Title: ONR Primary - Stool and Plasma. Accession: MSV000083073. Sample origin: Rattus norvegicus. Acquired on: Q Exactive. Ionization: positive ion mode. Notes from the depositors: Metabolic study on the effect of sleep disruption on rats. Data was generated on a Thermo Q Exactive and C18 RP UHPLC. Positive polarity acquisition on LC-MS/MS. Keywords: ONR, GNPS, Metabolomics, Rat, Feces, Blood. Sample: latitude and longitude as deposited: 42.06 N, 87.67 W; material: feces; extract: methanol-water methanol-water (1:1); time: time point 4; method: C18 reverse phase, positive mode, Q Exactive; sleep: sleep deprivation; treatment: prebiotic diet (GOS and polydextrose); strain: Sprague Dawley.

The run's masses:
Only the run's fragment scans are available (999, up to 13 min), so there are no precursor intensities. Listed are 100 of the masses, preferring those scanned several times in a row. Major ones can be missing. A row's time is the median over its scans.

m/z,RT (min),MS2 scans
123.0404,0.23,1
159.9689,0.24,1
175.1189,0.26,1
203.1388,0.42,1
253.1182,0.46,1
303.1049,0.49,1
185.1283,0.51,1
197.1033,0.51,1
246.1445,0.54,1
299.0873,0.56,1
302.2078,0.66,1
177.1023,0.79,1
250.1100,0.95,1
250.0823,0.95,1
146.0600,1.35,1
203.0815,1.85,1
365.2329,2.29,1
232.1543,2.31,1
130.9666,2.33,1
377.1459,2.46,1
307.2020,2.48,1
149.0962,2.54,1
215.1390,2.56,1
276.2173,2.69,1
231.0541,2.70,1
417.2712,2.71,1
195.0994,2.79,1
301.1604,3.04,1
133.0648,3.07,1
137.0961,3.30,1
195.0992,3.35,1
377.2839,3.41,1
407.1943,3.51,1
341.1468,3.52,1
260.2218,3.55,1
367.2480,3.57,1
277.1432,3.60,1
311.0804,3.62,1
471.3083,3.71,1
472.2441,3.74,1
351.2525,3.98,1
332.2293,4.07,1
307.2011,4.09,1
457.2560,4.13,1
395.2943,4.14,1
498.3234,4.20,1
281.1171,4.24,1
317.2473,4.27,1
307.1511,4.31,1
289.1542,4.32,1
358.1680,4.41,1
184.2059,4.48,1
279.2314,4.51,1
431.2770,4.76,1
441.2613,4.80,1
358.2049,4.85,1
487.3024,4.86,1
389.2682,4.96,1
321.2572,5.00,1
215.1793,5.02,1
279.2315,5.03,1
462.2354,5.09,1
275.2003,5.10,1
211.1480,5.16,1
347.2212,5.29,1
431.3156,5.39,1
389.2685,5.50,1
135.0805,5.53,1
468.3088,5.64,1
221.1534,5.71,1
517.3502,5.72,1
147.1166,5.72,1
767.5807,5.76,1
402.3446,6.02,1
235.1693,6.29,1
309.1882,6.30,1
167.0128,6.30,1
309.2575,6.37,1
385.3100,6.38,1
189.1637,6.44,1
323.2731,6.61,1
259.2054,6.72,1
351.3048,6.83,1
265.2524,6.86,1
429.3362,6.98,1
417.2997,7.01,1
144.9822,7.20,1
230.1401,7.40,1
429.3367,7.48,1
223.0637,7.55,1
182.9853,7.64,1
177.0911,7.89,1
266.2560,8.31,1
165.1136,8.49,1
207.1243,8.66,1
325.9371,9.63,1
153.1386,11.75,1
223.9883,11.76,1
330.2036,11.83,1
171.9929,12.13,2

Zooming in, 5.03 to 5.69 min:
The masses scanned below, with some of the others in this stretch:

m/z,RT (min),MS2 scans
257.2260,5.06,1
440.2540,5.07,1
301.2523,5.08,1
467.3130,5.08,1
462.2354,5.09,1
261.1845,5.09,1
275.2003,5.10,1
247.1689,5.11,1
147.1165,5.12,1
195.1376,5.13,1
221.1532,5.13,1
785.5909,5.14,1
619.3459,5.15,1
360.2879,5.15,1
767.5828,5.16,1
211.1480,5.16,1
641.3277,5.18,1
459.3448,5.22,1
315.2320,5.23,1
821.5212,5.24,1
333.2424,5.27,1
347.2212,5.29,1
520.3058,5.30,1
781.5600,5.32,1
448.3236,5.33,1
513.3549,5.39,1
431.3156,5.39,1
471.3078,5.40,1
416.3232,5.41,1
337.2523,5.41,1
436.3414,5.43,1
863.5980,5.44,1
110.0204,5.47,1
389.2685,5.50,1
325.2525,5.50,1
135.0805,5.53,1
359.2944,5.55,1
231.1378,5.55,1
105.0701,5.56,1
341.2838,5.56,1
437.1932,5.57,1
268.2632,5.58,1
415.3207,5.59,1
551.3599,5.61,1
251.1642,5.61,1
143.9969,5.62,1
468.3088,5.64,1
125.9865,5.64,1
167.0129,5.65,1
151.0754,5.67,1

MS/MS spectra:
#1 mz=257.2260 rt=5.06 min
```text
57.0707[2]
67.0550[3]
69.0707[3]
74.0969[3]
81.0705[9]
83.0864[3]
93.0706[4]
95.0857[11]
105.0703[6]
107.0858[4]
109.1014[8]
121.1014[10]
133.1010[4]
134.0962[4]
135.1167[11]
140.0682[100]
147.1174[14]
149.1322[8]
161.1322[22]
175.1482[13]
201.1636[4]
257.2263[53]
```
Composition C19H29+; not identified further.

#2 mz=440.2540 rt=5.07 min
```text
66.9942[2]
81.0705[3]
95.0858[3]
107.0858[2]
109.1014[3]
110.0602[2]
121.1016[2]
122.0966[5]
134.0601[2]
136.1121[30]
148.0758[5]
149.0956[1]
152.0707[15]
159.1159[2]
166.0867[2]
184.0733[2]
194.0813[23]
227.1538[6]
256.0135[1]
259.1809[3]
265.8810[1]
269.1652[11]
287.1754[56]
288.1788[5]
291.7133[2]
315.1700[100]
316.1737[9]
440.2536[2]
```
Tentative composition C25H34N3O4+. This ion alone may not settle the call.
Peak assignments:
- 122.0966 = C8H12N+
- 136.1121 = C9H14N+
- 148.0758 = C9H10NO+
- 152.0707 = C8H10NO2+
- 194.0813 = C10H12NO3+
- 227.1538 = C15H19N2+
- 269.1652 = C17H21N2O+
- 287.1754 = C17H23N2O2+
- 315.1700 = C18H23N2O3+
- 440.2536 = C25H34N3O4+ (precursor)

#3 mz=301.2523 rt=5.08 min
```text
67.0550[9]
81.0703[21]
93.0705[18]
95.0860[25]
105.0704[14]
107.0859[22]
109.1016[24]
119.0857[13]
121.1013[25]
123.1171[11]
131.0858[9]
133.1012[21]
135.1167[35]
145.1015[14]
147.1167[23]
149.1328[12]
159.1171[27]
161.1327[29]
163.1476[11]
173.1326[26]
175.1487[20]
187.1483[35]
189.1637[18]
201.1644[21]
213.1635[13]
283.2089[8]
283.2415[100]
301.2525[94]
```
Composition C21H33O+; not identified further. Class: Steroids and steroid derivatives.
Peak assignments:
- 67.0550 = C5H7+
- 81.0703 = C6H9+
- 93.0705 = C7H9+
- 95.0860 = C7H11+
- 105.0704 = C8H9+
- 107.0859 = C8H11+
- 109.1016 = C8H13+
- 119.0857 = C9H11+
- 121.1013 = C9H13+
- 123.1171 = C9H15+
- 131.0858 = C10H11+
- 133.1012 = C10H13+
- 135.1167 = C10H15+
- 145.1015 = C11H13+
- 147.1167 = C11H15+
- 149.1328 = C11H17+
- 159.1171 = C12H15+
- 161.1327 = C12H17+
- 163.1476 = C12H19+
- 173.1326 = C13H17+
- 175.1487 = C13H19+
- 187.1483 = C14H19+
- 189.1637 = C14H21+
- 201.1644 = C15H21+
- 213.1635 = C16H21+ (loss of C5H12O)
- 301.2525 = C21H33O+ (precursor)

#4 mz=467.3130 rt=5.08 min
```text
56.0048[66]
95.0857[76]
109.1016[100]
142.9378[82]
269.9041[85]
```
Tentative composition C28H44NaO4+. This ion alone may not settle the call.

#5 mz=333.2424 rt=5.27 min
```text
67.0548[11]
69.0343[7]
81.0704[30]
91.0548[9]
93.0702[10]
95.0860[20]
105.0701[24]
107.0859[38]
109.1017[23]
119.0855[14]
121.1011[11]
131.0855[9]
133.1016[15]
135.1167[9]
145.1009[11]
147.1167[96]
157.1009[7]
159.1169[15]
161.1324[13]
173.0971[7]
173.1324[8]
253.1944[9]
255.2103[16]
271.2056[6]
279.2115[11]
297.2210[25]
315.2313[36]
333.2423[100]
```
C21H33O3+; most likely C21H32O3 as [M+H]+. No structure assigned. Class: Steroids and steroid derivatives.
Peak assignments:
- 67.0548 = C5H7+
- 69.0343 = C4H5O+
- 81.0704 = C6H9+
- 91.0548 = C7H7+
- 93.0702 = C7H9+
- 95.0860 = C7H11+
- 105.0701 = C8H9+
- 107.0859 = C8H11+
- 109.1017 = C8H13+
- 119.0855 = C9H11+
- 121.1011 = C9H13+
- 131.0855 = C10H11+
- 133.1016 = C10H13+
- 135.1167 = C10H15+
- 145.1009 = C11H13+
- 147.1167 = C11H15+
- 157.1009 = C12H13+
- 159.1169 = C12H15+
- 161.1324 = C12H17+
- 173.0971 = C12H13O+
- 173.1324 = C13H17+
- 255.2103 = C19H27+ (loss of C2H6O3)
- 271.2056 = C19H27O+ (loss of C2H6O2)
- 279.2115 = C21H27+ (loss of 3 H2O)
- 297.2210 = C21H29O+ (loss of 2 H2O)
- 333.2423 = C21H33O3+ (precursor)

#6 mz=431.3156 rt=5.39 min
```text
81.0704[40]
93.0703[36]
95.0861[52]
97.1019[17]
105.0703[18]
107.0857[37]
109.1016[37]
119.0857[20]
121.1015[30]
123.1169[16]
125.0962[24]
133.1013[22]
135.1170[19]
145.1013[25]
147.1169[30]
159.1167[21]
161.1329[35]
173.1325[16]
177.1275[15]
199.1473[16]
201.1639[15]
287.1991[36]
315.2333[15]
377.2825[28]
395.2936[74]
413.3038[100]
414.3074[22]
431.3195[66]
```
By mass alone: 173.1325 C13H17+, 161.1329 C12H17+, 159.1167 C12H15+, 147.1169 C11H15+, 145.1013 C11H13+, 135.1170 C10H15+, 133.1013 C10H13+, 125.0962 C8H13O+, 123.1169 C9H15+, 121.1015 C9H13+, 119.0857 C9H11+, 109.1016 C8H13+, 107.0857 C8H11+, 105.0703 C8H9+, 97.1019 C7H13+, 95.0861 C7H11+, 93.0703 C7H9+, 81.0704 C6H9+. Formula: undetermined. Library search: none.

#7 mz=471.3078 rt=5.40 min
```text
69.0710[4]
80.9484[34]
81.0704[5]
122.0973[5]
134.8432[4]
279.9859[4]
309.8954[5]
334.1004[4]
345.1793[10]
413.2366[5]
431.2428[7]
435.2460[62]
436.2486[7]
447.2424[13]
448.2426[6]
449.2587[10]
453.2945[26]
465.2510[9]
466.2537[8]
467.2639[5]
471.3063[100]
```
Tentative composition C27H44NaO5+.

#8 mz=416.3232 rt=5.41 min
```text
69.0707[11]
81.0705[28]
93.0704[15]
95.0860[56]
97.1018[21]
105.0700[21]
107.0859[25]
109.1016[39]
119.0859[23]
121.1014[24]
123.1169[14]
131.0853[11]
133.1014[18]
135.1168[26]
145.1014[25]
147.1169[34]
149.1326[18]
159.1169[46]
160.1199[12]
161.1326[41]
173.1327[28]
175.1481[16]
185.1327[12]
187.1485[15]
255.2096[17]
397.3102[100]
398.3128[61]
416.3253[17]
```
Composition C27H43O3+; not identified further. Class: Steroids and steroid derivatives. The selected precursor is its M+1 isotope peak.

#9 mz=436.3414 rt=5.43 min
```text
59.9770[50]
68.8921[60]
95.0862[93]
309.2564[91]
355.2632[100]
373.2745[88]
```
Tentative composition C26H46NO4+.
Peak assignments:
- 95.0862 = C7H11+
- 355.2632 = C24H35O2+
- 373.2745 = C24H37O3+

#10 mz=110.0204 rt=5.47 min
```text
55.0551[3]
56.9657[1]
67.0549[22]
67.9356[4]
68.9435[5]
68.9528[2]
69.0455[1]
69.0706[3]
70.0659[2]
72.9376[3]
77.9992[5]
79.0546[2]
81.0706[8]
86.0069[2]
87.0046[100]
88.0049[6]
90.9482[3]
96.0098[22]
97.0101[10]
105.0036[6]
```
Reads as inorganic or metal-containing ion. This scan alone may not settle the call.

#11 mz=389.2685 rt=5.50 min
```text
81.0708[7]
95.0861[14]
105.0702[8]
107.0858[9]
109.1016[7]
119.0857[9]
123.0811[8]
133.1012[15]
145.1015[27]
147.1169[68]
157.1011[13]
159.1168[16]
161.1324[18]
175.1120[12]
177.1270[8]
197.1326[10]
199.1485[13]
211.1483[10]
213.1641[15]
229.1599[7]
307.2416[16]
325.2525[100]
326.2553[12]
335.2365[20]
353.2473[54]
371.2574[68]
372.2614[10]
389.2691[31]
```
C24H37O4+; most likely C24H36O4 as [M+H]+. No structure assigned. Class: Steroids and steroid derivatives.
Peak assignments:
- 81.0708 = C6H9+
- 95.0861 = C7H11+
- 105.0702 = C8H9+
- 107.0858 = C8H11+
- 109.1016 = C8H13+
- 119.0857 = C9H11+
- 123.0811 = C8H11O+
- 133.1012 = C10H13+
- 145.1015 = C11H13+
- 147.1169 = C11H15+
- 157.1011 = C12H13+
- 159.1168 = C12H15+
- 161.1324 = C12H17+
- 175.1120 = C12H15O+
- 177.1270 = C12H17O+
- 197.1326 = C15H17+
- 199.1485 = C15H19+
- 211.1483 = C16H19+
- 213.1641 = C16H21+
- 229.1599 = C16H21O+
- 307.2416 = C23H31+
- 325.2525 = C23H33O+ (loss of CH2O2 + H2O)
- 335.2365 = C24H31O+ (loss of 3 H2O)
- 353.2473 = C24H33O2+ (loss of 2 H2O)
- 389.2691 = C24H37O4+ (precursor)
Possible structures for C24H36O4 [M+H]+ (probability):
- 3,12-Diketocholanic acid, CC(CCC(=O)O)C1CCC2C3CCC4CC(=O)CCC4(C)C3CC(=O)C12C, p=0.48
- 7,12-Dioxo-5beta-cholan-24-oic acid, CC(CCC(=O)O)C1CCC2C3C(=O)CC4CCCCC4(C)C3CC(=O)C12C, p=0.04
- CC(CCC(=O)O)C1CCC2C3CCC4CCCC(=O)C4(C)C3CC(=O)C12C, p=0.04
- 3,7-Diketocholanic acid, CC(CCC(=O)O)C1CCC2C3C(=O)CC4CC(=O)CCC4(C)C3CCC12C, p=0.03
- none of these, p=0.41

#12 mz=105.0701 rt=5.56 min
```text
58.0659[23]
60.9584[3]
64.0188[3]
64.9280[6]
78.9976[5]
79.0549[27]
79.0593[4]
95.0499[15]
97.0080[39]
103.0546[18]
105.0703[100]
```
Composition C8H9+; not identified further. This scan alone may not settle the call.

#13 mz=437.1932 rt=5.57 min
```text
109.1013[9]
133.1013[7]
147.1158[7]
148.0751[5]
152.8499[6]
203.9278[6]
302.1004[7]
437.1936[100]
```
Tentative composition C24H30NaO6+.

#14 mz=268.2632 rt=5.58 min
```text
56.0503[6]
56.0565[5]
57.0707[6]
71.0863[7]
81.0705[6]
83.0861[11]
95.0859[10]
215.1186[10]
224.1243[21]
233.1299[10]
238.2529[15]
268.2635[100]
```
Composition C17H34NO+; not identified further. This scan alone may not settle the call.
Peak assignments:
- 56.0503 = C3H6N+
- 57.0707 = C4H9+
- 71.0863 = C5H11+
- 81.0705 = C6H9+
- 83.0861 = C6H11+
- 95.0859 = C7H11+
- 238.2529 = C16H32N+ (loss of CH2O)
- 268.2635 = C17H34NO+ (precursor)

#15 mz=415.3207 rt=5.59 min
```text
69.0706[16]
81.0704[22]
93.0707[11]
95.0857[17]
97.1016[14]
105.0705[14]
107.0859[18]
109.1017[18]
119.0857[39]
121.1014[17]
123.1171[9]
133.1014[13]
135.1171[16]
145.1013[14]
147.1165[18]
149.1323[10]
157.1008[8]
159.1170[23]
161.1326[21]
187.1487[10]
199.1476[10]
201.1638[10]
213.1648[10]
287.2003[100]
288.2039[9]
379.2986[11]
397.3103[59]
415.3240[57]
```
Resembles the [M+H-2H2O]+ spectrum of cholic acid (CC(CCC(=O)O)C1CCC2C3C(O)CC4CC(O)CCC4(C)C3CC(O)C12C, m/z 373.2737); the precursor differs by +C3H6. Ion formula C27H43O3+. Treat the relationship as a lead only.
Peak assignments:
- 81.0704 = C6H9+
- 93.0707 = C7H9+
- 95.0857 = C7H11+
- 105.0705 = C8H9+
- 107.0859 = C8H11+
- 109.1017 = C8H13+
- 119.0857 = C9H11+
- 121.1014 = C9H13+
- 123.1171 = C9H15+
- 133.1014 = C10H13+
- 135.1171 = C10H15+
- 145.1013 = C11H13+
- 147.1165 = C11H15+
- 149.1323 = C11H17+
- 157.1008 = C12H13+
- 159.1170 = C12H15+
- 161.1326 = C12H17+
- 187.1487 = C14H19+
- 199.1476 = C15H19+
- 201.1638 = C15H21+
- 213.1648 = C16H21+
- 287.2003 = C19H27O2+
- 397.3103 = C27H41O2+ (loss of H2O)
- 415.3240 = C27H43O3+ (precursor)

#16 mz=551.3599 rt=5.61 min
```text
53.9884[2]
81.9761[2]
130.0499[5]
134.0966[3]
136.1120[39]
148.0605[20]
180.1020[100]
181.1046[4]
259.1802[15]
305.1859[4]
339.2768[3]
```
By mass alone: 136.1120 C9H14N+, 130.0499 C5H8NO3+. Formula: undetermined. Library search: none.

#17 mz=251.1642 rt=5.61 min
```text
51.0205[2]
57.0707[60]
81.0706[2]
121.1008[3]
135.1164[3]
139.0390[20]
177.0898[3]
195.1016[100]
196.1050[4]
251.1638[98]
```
Likely 3,5-Di-Tert-Butyl-4-Hydroxybenzoic Acid, CC(C)(C)c1cc(C(=O)O)cc(C(C)(C)C)c1O (C15H22O3, [M+H]+). Class: Benzene and substituted derivatives.
Peak assignments:
- 57.0707 = C4H9+ (piece *C(C)(C)C)
- 139.0390 = C7H7O3+
- 195.1016 = C11H15O3+ (piece *c1cc(C(=O)O)cc(C(C)(C)C)c1O)
- 251.1638 = C15H23O3+ (precursor)
Possible structures for C15H22O3 [M+H]+ (probability):
- 3,5-Di-Tert-Butyl-4-Hydroxybenzoic Acid, CC(C)(C)c1cc(C(=O)O)cc(C(C)(C)C)c1O, p=0.71
- none of these, p=0.29

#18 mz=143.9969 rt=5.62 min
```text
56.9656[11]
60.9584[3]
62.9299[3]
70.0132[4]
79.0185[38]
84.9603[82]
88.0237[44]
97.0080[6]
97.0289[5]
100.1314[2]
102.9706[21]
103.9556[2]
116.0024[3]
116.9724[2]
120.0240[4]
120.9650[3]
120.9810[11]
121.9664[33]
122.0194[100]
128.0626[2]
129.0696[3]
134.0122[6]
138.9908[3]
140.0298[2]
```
By mass alone: 97.0289 C5H5O2+, 79.0185 C5H3O+. Formula: undetermined. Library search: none.

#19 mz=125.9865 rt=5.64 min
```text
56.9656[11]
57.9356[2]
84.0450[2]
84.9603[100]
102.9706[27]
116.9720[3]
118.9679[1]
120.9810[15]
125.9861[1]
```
Likely calcium adduct ion: CaC3H4NO2+.

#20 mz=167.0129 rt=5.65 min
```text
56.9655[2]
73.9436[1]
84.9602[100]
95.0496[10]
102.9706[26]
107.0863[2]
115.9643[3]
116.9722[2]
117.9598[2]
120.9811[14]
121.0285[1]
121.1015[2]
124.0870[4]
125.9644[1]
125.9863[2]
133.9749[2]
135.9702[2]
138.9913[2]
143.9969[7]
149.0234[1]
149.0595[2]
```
Reads as inorganic or metal-containing ion.

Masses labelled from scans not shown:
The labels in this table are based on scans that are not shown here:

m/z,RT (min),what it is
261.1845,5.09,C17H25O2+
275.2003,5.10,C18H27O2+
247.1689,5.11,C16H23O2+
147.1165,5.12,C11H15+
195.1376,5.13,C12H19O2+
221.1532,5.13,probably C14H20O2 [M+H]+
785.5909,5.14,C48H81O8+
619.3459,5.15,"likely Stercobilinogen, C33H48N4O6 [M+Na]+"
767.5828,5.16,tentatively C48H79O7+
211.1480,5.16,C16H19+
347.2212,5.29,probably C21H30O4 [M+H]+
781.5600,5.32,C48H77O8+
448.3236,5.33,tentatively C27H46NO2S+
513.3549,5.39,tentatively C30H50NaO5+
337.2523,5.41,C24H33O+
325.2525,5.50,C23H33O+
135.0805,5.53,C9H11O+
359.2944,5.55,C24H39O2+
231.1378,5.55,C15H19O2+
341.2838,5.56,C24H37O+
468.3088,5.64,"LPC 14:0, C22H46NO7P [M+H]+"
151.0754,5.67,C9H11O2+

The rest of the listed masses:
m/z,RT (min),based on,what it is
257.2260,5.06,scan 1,probably C19H29+
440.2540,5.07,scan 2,tentatively C25H34N3O4+
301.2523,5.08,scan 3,C21H33O+
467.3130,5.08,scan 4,tentatively C28H44NaO4+
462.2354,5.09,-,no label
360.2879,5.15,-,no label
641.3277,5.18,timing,probably [M+2Na-H]+ of the molecule that gives 619.3459 (likely Stercobilinogen)
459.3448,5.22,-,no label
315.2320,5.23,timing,probably [M+H-H2O]+ of the molecule that gives 333.2424 (C21H32O3)
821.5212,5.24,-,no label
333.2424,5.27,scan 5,probably C21H32O3 [M+H]+
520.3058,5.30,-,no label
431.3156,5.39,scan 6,no label
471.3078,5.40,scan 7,tentatively C27H44NaO5+
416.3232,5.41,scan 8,perhaps an isotope peak of C27H43O3+
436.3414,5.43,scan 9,tentatively C26H46NO4+
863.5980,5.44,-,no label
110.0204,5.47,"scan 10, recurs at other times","probably an inorganic or metal-containing ion (perhaps background, or a peak's tail)"
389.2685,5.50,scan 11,probably C24H36O4 [M+H]+
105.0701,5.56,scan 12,probably C8H9+
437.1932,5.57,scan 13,tentatively C24H30NaO6+
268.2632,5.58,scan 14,probably C17H34NO+
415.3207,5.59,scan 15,C27H43O3+
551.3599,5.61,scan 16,no label
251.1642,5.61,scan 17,"likely 3,5-Di-Tert-Butyl-4-Hydroxybenzoic Acid, C15H22O3 [M+H]+, usually a lab contaminant"
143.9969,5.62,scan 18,no label
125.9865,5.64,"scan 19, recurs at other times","probably a calcium adduct ion (perhaps background, or a peak's tail)"
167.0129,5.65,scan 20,probably an inorganic or metal-containing ion

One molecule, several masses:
- At 5.15 min, 2 masses probably come from one molecule, likely Stercobilinogen (C33H48N4O6): 619.3459 [M+Na]+ and 641.3277 [M+2Na-H]+.
- At 5.27 min, 2 masses probably come from one molecule, C21H32O3: 333.2424 [M+H]+ and 315.2320 [M+H-H2O]+.